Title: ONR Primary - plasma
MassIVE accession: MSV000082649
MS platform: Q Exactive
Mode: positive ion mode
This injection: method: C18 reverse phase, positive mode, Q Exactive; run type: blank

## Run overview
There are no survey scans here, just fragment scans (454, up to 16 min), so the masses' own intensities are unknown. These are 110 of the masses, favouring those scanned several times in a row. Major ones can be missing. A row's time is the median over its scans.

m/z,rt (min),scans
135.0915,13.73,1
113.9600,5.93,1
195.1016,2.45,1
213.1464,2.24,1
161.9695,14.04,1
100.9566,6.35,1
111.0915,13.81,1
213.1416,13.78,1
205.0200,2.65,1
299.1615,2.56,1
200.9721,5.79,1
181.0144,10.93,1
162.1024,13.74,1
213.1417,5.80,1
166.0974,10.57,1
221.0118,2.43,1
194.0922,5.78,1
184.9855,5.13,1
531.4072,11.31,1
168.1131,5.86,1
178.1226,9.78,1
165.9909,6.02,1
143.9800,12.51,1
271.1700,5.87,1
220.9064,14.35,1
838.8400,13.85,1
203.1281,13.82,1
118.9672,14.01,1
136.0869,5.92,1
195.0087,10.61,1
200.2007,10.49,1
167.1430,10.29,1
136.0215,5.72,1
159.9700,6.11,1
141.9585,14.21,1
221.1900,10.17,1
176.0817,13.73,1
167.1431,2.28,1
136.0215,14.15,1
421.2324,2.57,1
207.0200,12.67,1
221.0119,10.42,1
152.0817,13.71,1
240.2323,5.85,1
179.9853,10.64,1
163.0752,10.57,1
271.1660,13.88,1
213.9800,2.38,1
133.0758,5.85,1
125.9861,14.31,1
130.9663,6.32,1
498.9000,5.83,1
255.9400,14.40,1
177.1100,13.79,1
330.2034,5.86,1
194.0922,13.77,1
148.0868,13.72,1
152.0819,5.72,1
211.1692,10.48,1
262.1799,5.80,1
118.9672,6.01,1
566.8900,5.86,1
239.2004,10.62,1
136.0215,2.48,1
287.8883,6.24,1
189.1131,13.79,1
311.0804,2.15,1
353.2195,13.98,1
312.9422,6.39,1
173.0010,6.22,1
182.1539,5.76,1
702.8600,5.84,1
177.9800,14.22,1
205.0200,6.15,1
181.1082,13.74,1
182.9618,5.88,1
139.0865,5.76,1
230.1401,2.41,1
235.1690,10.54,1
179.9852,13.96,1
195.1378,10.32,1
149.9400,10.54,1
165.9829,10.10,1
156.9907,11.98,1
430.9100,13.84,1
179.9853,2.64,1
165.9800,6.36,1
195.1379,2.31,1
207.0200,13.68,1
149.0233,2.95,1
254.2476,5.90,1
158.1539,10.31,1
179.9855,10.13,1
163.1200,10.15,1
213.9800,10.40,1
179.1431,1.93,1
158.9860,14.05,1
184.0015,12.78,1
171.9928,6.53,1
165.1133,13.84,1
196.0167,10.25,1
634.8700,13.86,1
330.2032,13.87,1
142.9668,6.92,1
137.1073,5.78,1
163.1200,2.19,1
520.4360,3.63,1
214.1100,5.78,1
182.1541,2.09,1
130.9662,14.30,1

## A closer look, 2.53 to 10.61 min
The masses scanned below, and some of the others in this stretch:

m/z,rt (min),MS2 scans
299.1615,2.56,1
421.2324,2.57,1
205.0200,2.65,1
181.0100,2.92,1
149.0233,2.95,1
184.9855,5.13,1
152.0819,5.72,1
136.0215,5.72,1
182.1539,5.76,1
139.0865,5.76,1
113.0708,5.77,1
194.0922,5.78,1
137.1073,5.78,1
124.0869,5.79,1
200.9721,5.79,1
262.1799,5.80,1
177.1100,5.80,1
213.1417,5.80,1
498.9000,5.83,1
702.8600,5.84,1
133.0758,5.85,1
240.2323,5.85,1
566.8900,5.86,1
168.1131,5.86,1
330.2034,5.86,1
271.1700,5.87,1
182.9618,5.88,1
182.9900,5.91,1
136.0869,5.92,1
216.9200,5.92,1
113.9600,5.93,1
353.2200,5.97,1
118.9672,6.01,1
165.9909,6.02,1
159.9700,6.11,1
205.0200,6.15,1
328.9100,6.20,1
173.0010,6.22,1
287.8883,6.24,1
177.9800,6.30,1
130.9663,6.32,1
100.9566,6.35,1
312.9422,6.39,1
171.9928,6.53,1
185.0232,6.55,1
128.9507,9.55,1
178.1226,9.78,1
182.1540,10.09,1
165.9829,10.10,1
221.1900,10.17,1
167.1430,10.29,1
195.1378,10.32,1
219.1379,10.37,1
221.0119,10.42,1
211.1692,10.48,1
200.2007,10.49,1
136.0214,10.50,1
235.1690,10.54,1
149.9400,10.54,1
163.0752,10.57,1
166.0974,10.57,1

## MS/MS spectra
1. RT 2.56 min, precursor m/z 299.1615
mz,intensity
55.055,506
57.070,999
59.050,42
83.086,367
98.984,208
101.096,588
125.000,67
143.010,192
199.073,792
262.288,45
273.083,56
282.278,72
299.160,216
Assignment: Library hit: Bis(2-butoxyethyl) hydrogen phosphate; C12H27O6P; [M+H]+; CCCCOCCOP(=O)(O)OCCOCCCC.
Peaks:
55.055: C4H7+
57.070: C4H9+ (*CCCC)
59.050: C3H7O+
83.086: C6H11+
98.984: H4O4P+
101.096: C6H13O+ (*CCOCCCC)
143.010: C2H8O5P+ loss of C10H20O
199.073: C6H16O5P+ (*OP(=O)(O)OCCOCCCC)
299.160: precursor

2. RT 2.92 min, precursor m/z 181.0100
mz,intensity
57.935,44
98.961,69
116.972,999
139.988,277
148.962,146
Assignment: Reads as inorganic or metal-containing ion.

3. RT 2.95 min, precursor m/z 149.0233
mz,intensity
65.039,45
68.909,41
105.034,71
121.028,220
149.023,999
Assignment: Composition C8H5O3+; not identified further.
Peaks:
65.039: C5H5+ loss of C3O3
105.034: C7H5O+ loss of CO2
121.028: C7H5O2+ loss of CO
149.023: precursor

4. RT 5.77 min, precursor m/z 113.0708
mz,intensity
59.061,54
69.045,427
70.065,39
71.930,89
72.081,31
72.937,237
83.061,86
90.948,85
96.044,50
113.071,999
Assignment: C5H9N2O+; most likely C5H8N2O as [M+H]+. No structure assigned.
Candidates for C5H8N2O [M+H]+, with the chance of each:
OCCn1ccnc1 0.17
not listed 0.83
Peaks:
59.061: C2H7N2+ loss of C3H2O
69.045: C3H5N2+ loss of C2H4O
70.065: C4H8N+ loss of HNCO
83.061: C4H7N2+ loss of CH2O
96.044: C5H6NO+ loss of NH3
113.071: precursor

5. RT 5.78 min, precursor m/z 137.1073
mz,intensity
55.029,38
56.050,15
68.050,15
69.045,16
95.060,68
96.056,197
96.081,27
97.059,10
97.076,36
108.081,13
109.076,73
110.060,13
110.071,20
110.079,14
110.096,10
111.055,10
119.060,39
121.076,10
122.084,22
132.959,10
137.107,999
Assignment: C8H13N2+; most likely C8H12N2 as [M+H]+. No structure assigned.
Candidates for C8H12N2 [M+H]+, with the chance of each:
2-ethyl-3,5-dimethylpyrazine, CCc1ncc(C)nc1C 0.12
2-Isopropyl-5-methylpyrazine, Cc1cnc(C(C)C)cn1 0.12
2,3,5,6-Tetramethylpyrazine, Cc1nc(C)c(C)nc1C 0.09
not listed 0.67
Peaks:
55.029: C2H3N2+ loss of C6H10
56.050: C3H6N+ loss of C5H7N
68.050: C4H6N+ loss of C4H7N
69.045: C3H5N2+ loss of C5H8
95.060: C5H7N2+ loss of C3H6
96.081: C6H10N+ loss of C2H3N
97.076: C5H9N2+ loss of C3H4
108.081: C7H10N+ loss of CH3N
109.076: C6H9N2+ loss of C2H4
110.096: C7H12N+ loss of HCN
121.076: C7H9N2+ loss of CH4
122.084: C7H10N2+•
137.107: precursor

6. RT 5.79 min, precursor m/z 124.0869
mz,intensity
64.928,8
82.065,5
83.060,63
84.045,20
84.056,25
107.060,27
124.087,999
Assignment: Composition C6H10N3+; not identified further. Class: Diazines.
Peaks:
82.065: C5H8N+ loss of CH2N2
83.060: C4H7N2+ loss of C2H3N
84.056: C3H6N3+ loss of C3H4
107.060: C6H7N2+ loss of NH3
124.087: precursor

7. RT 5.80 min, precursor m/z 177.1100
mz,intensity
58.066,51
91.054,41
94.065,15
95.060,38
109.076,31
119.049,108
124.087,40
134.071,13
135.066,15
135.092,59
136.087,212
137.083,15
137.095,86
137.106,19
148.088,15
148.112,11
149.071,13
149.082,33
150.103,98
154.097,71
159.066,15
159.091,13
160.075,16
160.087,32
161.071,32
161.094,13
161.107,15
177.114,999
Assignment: No formula scored well. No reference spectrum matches.

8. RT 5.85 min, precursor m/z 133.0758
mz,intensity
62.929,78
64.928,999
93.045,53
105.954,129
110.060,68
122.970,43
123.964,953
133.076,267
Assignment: Composition C8H9N2+; not identified further. May be an in-source fragment. Some main peaks are unassigned, so the spectrum may be mixed.

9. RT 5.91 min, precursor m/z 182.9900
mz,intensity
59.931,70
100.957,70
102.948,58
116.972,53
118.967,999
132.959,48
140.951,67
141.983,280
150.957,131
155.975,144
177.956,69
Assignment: Reads as inorganic or metal-containing ion.

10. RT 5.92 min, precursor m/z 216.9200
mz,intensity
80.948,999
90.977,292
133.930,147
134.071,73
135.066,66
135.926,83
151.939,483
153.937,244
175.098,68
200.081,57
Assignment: Reads as inorganic or metal-containing ion.

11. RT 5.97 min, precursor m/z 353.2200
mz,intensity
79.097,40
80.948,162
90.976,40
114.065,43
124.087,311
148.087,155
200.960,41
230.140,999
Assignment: No formula scored well. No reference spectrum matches.

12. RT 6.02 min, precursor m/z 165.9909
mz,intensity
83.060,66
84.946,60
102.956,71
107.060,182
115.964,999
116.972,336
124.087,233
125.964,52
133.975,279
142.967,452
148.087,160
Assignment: Reads as inorganic or metal-containing ion. This scan alone may not settle the call.

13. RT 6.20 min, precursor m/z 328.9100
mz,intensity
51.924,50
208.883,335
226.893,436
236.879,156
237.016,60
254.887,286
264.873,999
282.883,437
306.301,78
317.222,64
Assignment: Reads as inorganic or metal-containing ion.

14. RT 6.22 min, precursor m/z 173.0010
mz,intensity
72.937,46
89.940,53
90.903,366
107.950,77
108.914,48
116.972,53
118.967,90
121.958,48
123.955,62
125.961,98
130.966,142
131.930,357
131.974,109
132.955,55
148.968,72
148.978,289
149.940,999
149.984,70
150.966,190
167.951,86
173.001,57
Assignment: Reads as inorganic or metal-containing ion.

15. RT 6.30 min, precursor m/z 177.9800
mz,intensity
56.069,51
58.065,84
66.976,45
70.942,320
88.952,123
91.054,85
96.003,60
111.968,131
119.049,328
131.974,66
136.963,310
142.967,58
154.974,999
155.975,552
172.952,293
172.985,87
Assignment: Reads as inorganic or metal-containing ion.

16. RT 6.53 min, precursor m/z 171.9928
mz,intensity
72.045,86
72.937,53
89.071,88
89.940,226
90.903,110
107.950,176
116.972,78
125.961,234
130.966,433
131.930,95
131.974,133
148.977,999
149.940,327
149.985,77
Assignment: Reads as inorganic or metal-containing ion.

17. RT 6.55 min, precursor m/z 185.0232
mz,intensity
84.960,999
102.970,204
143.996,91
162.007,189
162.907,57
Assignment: Probably not a sample metabolite as such: calcium adduct ion, CaC5H9N2O3+.

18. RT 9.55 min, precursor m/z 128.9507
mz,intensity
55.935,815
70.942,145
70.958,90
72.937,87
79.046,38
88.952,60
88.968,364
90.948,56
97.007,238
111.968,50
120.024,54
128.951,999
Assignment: Reads as inorganic or metal-containing ion.

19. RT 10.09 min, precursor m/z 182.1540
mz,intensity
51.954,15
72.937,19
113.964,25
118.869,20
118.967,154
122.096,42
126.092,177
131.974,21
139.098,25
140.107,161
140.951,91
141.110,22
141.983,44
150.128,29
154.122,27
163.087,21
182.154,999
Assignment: Composition C11H20NO+; not identified further. This scan alone may not settle the call.
Peaks:
122.096: C8H12N+ loss of C3H8O
126.092: C7H12NO+ loss of C4H8
140.107: C8H14NO+ loss of C3H6
150.128: C10H16N+ loss of CH4O
154.122: C9H16NO+ loss of C2H4
182.154: precursor

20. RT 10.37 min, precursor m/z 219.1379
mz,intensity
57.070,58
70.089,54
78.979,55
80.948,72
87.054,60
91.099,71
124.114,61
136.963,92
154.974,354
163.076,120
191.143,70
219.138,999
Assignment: Tentative composition C14H19O2+. The call may need more than this one scan.

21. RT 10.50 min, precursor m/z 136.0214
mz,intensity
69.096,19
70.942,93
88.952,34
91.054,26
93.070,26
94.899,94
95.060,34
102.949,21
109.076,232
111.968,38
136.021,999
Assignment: No formula scored well. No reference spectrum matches.

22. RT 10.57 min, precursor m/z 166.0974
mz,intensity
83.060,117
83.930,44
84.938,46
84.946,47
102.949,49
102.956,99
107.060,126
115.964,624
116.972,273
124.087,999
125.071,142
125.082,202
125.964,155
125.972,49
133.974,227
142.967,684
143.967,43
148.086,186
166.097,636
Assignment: C8H12N3O+; most likely C8H11N3O as [M+H]+. No structure assigned.

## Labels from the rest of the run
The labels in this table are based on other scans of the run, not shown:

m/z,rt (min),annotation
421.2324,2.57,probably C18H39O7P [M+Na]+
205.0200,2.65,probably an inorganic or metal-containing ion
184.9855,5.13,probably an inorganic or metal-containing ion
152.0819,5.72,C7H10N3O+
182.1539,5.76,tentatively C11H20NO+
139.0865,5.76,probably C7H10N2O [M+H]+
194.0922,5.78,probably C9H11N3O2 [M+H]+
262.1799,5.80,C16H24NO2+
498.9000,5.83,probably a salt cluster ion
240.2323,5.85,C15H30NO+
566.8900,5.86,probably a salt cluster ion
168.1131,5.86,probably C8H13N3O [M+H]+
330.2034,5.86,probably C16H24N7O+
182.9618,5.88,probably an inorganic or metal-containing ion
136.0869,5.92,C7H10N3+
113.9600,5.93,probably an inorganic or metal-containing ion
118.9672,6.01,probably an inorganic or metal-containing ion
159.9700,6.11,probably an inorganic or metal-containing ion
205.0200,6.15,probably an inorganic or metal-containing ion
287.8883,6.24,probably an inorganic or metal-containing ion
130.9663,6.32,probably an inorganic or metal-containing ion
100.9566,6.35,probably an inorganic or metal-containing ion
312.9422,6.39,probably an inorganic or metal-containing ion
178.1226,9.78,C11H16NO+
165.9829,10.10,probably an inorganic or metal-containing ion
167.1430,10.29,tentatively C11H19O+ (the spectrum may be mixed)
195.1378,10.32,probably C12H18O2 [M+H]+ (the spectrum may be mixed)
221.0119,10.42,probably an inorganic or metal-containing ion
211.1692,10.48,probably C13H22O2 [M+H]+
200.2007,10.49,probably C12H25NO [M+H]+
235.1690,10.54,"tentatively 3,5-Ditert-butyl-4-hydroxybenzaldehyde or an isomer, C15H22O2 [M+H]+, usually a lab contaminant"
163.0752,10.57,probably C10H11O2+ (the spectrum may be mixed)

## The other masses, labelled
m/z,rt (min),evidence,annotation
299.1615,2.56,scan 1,"putatively Bis(2-butoxyethyl) hydrogen phosphate, C12H27O6P [M+H]+, usually a lab contaminant"
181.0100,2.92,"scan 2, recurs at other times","probably an inorganic or metal-containing ion (perhaps background, or a peak's tail)"
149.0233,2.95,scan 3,C8H5O3+
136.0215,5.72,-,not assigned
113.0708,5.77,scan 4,probably C5H8N2O [M+H]+
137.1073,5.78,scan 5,probably C8H12N2 [M+H]+
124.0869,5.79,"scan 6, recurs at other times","C6H10N3+ (perhaps background, or a peak's tail)"
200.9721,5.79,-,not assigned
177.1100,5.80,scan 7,not assigned
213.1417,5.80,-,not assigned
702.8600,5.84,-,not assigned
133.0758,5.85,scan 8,probably C8H9N2+ (the spectrum may be mixed)
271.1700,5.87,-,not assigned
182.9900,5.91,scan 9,probably an inorganic or metal-containing ion
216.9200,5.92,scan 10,probably an inorganic or metal-containing ion
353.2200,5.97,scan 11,not assigned
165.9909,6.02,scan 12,probably an inorganic or metal-containing ion
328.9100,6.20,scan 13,probably an inorganic or metal-containing ion
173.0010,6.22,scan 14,probably an inorganic or metal-containing ion
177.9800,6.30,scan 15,probably an inorganic or metal-containing ion
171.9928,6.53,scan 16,probably an inorganic or metal-containing ion
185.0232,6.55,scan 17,probably a calcium adduct ion
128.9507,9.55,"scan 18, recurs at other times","probably an inorganic or metal-containing ion (perhaps background, or a peak's tail)"
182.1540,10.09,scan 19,probably C11H20NO+
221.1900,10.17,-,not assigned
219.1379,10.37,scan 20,tentatively C14H19O2+
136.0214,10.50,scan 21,not assigned
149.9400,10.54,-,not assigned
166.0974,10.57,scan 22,probably C8H11N3O [M+H]+